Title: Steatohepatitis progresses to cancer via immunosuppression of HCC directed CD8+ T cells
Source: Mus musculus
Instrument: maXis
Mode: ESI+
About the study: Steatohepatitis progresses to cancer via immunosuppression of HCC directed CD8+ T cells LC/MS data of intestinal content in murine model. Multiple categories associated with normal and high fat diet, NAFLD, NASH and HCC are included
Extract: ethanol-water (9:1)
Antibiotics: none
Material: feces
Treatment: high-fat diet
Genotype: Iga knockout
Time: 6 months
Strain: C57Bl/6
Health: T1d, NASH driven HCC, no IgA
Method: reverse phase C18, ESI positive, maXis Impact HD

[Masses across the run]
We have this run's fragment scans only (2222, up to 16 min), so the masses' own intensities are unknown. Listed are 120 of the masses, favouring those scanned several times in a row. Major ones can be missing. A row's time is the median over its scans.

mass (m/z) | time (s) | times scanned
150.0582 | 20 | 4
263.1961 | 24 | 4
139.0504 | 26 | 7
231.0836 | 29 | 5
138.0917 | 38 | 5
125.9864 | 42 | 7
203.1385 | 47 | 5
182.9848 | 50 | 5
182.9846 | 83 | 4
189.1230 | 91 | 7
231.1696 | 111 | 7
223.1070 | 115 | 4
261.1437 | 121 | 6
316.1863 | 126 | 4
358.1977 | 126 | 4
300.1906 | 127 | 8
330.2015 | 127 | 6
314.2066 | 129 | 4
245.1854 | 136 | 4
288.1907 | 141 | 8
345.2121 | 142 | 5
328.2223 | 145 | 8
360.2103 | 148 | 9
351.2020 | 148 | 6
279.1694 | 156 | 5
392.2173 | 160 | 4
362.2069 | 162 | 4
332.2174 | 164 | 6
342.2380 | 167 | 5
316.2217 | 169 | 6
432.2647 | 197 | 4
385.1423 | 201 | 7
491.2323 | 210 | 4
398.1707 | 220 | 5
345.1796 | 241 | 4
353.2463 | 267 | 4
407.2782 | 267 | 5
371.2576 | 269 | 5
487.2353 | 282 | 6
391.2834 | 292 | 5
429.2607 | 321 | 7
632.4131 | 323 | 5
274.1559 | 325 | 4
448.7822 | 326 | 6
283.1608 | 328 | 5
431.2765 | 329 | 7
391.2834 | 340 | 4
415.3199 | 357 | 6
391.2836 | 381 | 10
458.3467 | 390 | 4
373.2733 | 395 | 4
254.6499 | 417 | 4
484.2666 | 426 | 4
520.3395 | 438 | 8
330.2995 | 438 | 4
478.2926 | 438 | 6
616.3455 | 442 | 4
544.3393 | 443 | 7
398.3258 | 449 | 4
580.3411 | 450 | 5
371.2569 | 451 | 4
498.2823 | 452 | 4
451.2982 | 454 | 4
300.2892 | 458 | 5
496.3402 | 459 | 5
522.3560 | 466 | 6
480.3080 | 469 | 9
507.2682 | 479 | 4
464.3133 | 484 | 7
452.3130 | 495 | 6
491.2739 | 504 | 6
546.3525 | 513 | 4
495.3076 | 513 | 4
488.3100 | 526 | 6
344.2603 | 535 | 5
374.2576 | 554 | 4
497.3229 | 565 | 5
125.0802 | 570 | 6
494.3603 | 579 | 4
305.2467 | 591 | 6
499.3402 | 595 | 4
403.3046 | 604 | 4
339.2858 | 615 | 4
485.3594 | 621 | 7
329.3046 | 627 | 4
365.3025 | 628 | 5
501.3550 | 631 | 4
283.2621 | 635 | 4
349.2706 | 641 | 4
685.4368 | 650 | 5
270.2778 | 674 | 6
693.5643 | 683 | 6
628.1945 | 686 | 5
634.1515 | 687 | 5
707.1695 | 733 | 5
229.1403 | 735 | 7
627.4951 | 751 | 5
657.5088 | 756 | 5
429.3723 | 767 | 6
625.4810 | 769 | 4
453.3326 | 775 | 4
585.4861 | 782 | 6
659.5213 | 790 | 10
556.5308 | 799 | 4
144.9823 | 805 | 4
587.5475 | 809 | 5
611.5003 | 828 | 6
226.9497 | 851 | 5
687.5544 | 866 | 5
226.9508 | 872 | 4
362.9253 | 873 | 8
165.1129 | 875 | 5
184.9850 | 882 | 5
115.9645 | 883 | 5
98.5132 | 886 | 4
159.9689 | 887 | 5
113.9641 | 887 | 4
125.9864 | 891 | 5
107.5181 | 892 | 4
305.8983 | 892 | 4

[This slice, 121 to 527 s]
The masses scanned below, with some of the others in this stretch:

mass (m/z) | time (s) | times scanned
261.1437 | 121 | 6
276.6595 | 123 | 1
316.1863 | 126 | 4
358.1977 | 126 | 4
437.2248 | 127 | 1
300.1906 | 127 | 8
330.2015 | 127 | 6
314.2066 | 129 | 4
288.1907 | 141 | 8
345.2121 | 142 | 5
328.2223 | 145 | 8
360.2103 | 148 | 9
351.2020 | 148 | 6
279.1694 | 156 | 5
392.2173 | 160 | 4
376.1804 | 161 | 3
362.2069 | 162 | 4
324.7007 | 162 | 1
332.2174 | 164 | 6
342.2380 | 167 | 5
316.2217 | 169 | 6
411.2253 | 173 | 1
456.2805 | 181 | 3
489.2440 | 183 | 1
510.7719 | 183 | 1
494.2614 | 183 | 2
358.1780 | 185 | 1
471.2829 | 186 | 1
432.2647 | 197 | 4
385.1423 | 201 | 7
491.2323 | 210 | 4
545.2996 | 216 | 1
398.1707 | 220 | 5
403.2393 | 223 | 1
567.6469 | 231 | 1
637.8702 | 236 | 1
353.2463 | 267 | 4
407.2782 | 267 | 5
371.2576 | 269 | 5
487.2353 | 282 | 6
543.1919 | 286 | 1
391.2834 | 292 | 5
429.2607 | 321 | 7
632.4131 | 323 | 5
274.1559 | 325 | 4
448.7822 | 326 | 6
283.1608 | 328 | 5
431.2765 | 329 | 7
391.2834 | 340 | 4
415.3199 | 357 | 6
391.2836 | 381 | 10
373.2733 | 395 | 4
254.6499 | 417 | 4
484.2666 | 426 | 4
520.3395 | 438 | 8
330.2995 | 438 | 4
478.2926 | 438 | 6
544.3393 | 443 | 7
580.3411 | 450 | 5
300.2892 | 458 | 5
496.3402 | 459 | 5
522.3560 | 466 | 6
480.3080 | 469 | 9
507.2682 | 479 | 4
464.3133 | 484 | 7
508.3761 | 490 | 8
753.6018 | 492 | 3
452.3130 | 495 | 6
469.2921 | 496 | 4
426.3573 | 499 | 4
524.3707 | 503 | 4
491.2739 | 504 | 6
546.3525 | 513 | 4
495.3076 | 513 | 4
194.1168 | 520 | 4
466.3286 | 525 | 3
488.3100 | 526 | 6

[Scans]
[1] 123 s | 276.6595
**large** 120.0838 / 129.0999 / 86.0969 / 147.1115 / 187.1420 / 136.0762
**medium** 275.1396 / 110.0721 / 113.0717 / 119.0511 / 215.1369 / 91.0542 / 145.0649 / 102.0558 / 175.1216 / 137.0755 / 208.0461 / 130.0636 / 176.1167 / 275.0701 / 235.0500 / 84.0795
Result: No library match. No confident formula.

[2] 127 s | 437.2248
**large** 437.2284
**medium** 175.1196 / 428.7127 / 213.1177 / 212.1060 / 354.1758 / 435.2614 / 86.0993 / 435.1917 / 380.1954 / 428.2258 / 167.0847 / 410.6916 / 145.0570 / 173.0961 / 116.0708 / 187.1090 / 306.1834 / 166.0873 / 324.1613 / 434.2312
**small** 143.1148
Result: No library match. No confident formula. By mass alone: 116.0708 C5H10NO2+.

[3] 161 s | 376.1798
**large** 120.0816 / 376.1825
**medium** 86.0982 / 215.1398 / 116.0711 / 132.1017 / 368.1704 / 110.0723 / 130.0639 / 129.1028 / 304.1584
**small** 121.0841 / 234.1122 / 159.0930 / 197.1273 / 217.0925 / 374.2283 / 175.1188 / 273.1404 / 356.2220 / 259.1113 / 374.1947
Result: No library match. No confident formula. By mass alone: 132.1017 C6H14NO2+, 129.1028 C6H13N2O+, 116.0711 C5H10NO2+.

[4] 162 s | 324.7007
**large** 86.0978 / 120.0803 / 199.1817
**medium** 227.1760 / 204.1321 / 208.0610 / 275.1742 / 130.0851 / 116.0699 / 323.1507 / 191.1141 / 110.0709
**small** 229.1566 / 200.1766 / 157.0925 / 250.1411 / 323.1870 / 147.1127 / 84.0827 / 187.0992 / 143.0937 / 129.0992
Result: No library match. No confident formula. By mass alone: 120.0803 C8H10N+, 110.0709 C5H8N3+. Often a marker: 120.0803 (phenylalanine immonium), 110.0709 (histidine immonium); isomers are possible.

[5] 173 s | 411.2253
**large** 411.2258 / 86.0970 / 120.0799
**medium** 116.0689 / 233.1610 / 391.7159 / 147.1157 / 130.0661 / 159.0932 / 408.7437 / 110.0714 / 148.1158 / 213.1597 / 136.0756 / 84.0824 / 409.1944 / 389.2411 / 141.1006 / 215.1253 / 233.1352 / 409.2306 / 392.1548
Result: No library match. No confident formula. By mass alone: 136.0756 C8H10NO+, 110.0714 C5H8N3+, 86.0970 C5H12N+. Often a marker: 136.0756 (tyrosine immonium), 110.0714 (histidine immonium), 86.0970 (leucine or isoleucine immonium); isomers are possible.

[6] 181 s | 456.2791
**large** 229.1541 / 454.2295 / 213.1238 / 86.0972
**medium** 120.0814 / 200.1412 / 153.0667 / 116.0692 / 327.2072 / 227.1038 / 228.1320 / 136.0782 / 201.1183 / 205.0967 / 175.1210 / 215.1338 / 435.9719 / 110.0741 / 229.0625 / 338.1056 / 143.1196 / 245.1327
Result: Likely formula C21H37N5O6 ([M+H]+, ion C21H38N5O6+). A better scan would help confirm this. (p = 0.72).
Annotated peaks:
86.0972 = C5H12N+
120.0814 = C8H10N+
153.0667 = C7H9N2O2+
205.0967 = C11H13N2O2+
213.1238 = C10H17N2O3+
229.1541 = C11H21N2O3+
327.2072 = C20H27N2O2+

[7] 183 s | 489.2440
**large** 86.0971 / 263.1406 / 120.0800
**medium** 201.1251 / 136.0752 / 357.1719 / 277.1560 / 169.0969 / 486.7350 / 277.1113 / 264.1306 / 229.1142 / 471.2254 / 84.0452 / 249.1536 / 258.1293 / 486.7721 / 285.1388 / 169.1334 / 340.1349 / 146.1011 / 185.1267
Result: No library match. No confident formula. By mass alone: 169.1334 C9H17N2O+, 169.0969 C8H13N2O2+.

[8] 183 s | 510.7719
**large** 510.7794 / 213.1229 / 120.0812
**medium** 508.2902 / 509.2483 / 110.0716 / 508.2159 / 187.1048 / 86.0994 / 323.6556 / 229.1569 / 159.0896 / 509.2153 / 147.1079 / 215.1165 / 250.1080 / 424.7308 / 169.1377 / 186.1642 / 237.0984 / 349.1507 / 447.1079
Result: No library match. No confident formula. By mass alone: 120.0812 C8H10N+, 110.0716 C5H8N3+. Often a marker: 120.0812 (phenylalanine immonium), 110.0716 (histidine immonium); isomers are possible.

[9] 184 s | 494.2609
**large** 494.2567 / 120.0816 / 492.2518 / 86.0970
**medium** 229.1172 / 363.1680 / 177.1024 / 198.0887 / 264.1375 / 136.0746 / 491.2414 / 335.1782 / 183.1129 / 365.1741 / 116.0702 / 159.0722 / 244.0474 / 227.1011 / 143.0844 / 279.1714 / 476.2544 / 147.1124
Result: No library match. No confident formula. By mass alone: 147.1124 C6H15N2O2+, 116.0702 C5H10NO2+, 86.0970 C5H12N+. Often a marker: 86.0970 (leucine or isoleucine immonium); isomers are possible.

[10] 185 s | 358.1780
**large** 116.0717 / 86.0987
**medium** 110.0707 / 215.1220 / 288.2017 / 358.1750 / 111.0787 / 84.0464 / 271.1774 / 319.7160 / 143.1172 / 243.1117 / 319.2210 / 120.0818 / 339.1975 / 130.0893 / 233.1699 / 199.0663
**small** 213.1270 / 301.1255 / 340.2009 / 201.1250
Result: Ion formula probably C16H28N3O4S+. A better scan would help confirm this.

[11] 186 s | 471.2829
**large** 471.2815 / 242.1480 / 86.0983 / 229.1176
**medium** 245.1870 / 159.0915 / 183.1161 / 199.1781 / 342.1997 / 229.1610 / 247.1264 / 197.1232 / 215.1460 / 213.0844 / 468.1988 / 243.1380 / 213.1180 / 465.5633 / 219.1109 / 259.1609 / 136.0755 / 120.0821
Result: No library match. No confident formula. By mass alone: 159.0915 C10H11N2+, 136.0755 C8H10NO+. Often a marker: 159.0915 (tryptophan immonium), 136.0755 (tyrosine immonium); isomers are possible.

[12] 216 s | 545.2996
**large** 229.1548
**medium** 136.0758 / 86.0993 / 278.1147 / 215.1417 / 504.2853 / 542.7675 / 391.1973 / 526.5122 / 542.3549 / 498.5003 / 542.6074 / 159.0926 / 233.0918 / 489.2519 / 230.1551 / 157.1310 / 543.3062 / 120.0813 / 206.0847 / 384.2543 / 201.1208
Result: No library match. No confident formula. By mass alone: 136.0758 C8H10NO+, 120.0813 C8H10N+. Often a marker: 136.0758 (tyrosine immonium), 120.0813 (phenylalanine immonium); isomers are possible.

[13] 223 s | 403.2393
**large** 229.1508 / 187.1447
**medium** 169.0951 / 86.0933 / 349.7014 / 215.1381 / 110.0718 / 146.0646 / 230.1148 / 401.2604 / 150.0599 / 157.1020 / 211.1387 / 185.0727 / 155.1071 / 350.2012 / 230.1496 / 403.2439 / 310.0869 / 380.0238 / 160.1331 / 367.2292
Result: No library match. No confident formula. By mass alone: 160.1331 C8H18NO2+, 155.1071 C9H15O2+.

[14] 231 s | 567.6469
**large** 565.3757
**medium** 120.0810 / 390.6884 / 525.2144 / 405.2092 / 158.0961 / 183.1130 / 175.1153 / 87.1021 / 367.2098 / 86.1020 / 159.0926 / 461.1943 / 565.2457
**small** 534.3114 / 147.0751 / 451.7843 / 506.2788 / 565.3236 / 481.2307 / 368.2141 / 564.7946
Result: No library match. No confident formula. By mass alone: 158.0961 C11H12N+, 120.0810 C8H10N+. Often a marker: 120.0810 (phenylalanine immonium); isomers are possible.

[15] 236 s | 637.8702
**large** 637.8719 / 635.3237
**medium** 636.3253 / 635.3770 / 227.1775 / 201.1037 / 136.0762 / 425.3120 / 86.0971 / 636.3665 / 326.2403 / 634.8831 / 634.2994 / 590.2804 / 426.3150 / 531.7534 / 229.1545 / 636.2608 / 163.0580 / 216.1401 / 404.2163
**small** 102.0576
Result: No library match. No confident formula. By mass alone: 136.0762 C8H10NO+, 86.0971 C5H12N+. Often a marker: 136.0762 (tyrosine immonium), 86.0971 (leucine or isoleucine immonium); isomers are possible.

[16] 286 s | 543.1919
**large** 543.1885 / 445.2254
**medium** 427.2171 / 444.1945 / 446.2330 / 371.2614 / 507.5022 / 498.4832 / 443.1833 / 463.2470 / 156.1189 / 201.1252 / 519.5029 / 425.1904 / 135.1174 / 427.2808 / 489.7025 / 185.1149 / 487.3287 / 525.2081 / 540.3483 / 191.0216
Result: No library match. No confident formula. By mass alone: 135.1174 C10H15+.

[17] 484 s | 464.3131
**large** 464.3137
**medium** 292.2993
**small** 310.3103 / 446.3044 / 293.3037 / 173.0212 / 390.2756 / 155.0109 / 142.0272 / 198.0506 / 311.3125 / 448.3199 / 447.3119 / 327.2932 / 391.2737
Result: Likely formula C23H46NO6P ([M+H]+, ion C23H47NO6P+). (p = 0.97).
Annotated peaks:
142.0272 = C2H9NO4P+
155.0109 = C3H8O5P+
173.0212 = C3H10O6P+
292.2993 = C20H38N+
310.3103 = C20H40NO+
390.2756 = C20H41NO4P+
446.3044 = C23H45NO5P+
464.3137 = C23H47NO6P+ precursor
Candidates for C23H46NO6P [M+H]+, with the chance of each:
CCCCCC=CCC=CCCCCCCCCNCCOP(=O)(O)OCC(O)CO (in silico) 14%
something else 86%

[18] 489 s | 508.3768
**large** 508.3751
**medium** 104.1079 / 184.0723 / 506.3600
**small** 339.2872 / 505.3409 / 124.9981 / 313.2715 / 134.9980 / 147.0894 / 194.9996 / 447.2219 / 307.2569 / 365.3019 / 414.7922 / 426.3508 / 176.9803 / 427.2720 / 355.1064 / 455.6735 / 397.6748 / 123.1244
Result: Ion formula C26H55NO6P+; adduct and structure open. (p = 0.93).
Annotated peaks:
104.1079 = C5H14NO+
184.0723 = C5H15NO4P+
508.3751 = C26H55NO6P+ precursor

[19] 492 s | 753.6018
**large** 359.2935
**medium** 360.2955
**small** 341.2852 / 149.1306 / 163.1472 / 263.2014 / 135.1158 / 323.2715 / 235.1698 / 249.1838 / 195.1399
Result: Ion formula C48H81O6+; adduct and structure open. (p = 1.00).
Annotated peaks:
135.1158 = C10H15+
163.1472 = C12H19+
235.1698 = C15H23O2+
263.2014 = C17H27O2+
341.2852 = C24H37O+
359.2935 = C24H39O2+

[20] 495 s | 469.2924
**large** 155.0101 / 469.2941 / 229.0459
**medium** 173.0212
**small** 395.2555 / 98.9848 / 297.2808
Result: [M+H]+ of LPG O-16:1, C22H45O8P. (p = 0.94).
Annotated peaks:
98.9848 = H4O4P+
155.0101 = C3H8O5P+
173.0212 = C3H10O6P+
395.2555 = C19H40O6P+
469.2941 = C22H46O8P+ precursor

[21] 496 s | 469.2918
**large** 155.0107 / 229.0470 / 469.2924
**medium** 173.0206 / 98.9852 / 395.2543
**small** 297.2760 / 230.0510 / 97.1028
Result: [M+H]+ of LPG O-16:1, C22H45O8P. (p = 0.94).
Annotated peaks:
155.0107 = C3H8O5P+
173.0206 = C3H10O6P+
229.0470 = C6H14O7P+
395.2543 = C19H40O6P+
469.2924 = C22H46O8P+ precursor

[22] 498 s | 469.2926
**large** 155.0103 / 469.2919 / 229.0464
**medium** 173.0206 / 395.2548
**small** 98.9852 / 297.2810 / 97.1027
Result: [M+H]+ of LPG O-16:1, C22H45O8P. (p = 0.94).
Annotated peaks:
98.9852 = H4O4P+
155.0103 = C3H8O5P+
173.0206 = C3H10O6P+
229.0464 = C6H14O7P+
395.2548 = C19H40O6P+
469.2919 = C22H46O8P+ precursor

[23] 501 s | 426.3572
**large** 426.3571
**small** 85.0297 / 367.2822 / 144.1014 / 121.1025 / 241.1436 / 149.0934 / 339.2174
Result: Lipid: CAR 18:1 (C25H47NO4, [M+H]+).
Annotated peaks:
144.1014 = C7H14NO2+
241.1436 = C13H21O4+
426.3571 = C25H48NO4+ precursor

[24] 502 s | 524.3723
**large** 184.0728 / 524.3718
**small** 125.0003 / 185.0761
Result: Ion formula C26H55NO7P+; adduct and structure open. (p = 1.00).
Annotated peaks:
125.0003 = C2H6O4P+
184.0728 = C5H15NO4P+
524.3718 = C26H55NO7P+ precursor

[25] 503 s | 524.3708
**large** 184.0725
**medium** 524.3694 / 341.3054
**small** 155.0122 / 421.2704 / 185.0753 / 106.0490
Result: Ion formula C26H55NO7P+; adduct and structure open. (p = 1.00).
Annotated peaks:
106.0490 = C3H8NO3+
184.0725 = C5H15NO4P+
341.3054 = C21H41O3+
421.2704 = C21H42O6P+
524.3694 = C26H55NO7P+ precursor

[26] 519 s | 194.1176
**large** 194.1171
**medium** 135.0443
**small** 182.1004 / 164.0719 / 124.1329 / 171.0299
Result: Ion formula C11H16NO2+; adduct and structure open. (p = 0.91).
Annotated peaks:
135.0443 = C8H7O2+
194.1171 = C11H16NO2+ precursor

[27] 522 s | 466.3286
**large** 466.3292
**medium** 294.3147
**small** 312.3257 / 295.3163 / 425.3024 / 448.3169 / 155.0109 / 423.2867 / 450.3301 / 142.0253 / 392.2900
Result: Likely formula C23H48NO6P ([M+H]+, ion C23H49NO6P+). (p = 0.96).
Annotated peaks:
155.0109 = C3H8O5P+
294.3147 = C20H40N+
312.3257 = C20H42NO+
423.2867 = C21H44O6P+
425.3024 = C21H46O6P+
448.3169 = C23H47NO5P+
466.3292 = C23H49NO6P+ precursor
Candidates for C23H48NO6P [M+H]+, with the chance of each:
CCCCCCCCC=CCCCCCCCCNCCOP(=O)(O)OCC(O)CO (in silico) 9%
something else 91%

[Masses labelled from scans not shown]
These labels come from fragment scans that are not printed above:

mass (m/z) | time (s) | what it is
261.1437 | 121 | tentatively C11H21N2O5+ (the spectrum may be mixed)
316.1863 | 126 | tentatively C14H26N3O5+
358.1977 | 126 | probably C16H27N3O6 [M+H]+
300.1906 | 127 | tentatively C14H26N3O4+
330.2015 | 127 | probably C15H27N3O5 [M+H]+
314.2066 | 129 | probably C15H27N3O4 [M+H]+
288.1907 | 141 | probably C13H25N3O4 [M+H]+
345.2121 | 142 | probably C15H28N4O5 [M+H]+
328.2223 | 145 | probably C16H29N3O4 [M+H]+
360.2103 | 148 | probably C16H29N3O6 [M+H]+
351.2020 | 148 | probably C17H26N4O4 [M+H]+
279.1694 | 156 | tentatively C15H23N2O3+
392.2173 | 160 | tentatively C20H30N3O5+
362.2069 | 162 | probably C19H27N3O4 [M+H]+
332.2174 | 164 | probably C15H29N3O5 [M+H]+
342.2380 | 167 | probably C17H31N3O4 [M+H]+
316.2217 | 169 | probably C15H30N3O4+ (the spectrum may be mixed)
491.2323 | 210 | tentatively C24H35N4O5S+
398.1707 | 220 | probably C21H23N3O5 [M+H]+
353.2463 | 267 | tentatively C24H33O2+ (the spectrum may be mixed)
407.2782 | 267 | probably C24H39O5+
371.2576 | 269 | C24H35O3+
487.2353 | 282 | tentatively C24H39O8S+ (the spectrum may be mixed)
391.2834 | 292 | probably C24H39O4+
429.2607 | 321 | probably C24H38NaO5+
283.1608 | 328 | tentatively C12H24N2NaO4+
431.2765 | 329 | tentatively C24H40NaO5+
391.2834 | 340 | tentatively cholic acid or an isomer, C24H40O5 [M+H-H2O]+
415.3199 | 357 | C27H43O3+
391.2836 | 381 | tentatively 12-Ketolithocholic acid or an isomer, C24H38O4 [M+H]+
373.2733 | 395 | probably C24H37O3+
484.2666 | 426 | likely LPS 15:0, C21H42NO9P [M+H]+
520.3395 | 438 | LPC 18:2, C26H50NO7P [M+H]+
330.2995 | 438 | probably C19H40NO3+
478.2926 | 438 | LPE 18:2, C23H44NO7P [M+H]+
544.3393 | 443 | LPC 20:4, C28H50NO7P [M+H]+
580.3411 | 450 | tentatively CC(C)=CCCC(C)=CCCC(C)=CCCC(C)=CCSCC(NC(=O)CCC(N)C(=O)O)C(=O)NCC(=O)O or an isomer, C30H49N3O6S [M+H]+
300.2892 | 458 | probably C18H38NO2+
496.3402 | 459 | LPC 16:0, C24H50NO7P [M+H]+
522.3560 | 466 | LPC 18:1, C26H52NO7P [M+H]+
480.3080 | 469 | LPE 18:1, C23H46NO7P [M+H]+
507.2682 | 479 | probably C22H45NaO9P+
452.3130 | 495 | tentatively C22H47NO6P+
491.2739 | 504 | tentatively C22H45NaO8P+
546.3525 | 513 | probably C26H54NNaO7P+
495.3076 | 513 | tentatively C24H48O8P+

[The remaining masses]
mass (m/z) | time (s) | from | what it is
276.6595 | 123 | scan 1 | unknown
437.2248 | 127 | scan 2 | unknown
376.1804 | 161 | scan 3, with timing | probably [M+2Na-H]+ of the molecule that gives 332.2174 (C15H29N3O5)
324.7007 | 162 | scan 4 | unknown
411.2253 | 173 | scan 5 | unknown
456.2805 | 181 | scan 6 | probably C21H37N5O6 [M+H]+
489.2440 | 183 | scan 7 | unknown
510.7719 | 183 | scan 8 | unknown
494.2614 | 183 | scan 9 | unknown
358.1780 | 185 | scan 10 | tentatively C16H28N3O4S+
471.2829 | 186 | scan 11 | unknown
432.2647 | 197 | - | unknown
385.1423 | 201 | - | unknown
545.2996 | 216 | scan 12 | unknown
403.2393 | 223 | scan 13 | unknown
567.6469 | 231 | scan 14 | unknown
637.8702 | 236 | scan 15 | unknown
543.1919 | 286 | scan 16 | unknown
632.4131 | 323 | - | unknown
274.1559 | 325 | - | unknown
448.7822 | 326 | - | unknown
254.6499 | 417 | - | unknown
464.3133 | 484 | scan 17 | probably C23H46NO6P [M+H]+
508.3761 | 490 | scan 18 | C26H55NO6P+
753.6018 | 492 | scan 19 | C48H81O6+
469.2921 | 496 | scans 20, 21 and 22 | LPG O-16:1, C22H45O8P [M+H]+
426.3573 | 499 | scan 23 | CAR 18:1, C25H47NO4 [M+H]+
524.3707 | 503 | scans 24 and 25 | C26H55NO7P+
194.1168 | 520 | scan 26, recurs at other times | C11H16NO2+ (perhaps background, or a peak's tail)
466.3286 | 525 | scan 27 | probably C23H48NO6P [M+H]+
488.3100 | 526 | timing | probably [M+Na]+ of the molecule that gives 466.3286 (C23H48NO6P)

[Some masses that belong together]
- At 164 s, 2 masses probably come from one molecule, C15H29N3O5: 332.2174 [M+H]+ and 376.1804 [M+2Na-H]+.
- At 525 s, 2 masses probably come from one molecule, C23H48NO6P: 466.3286 [M+H]+ and 488.3100 [M+Na]+.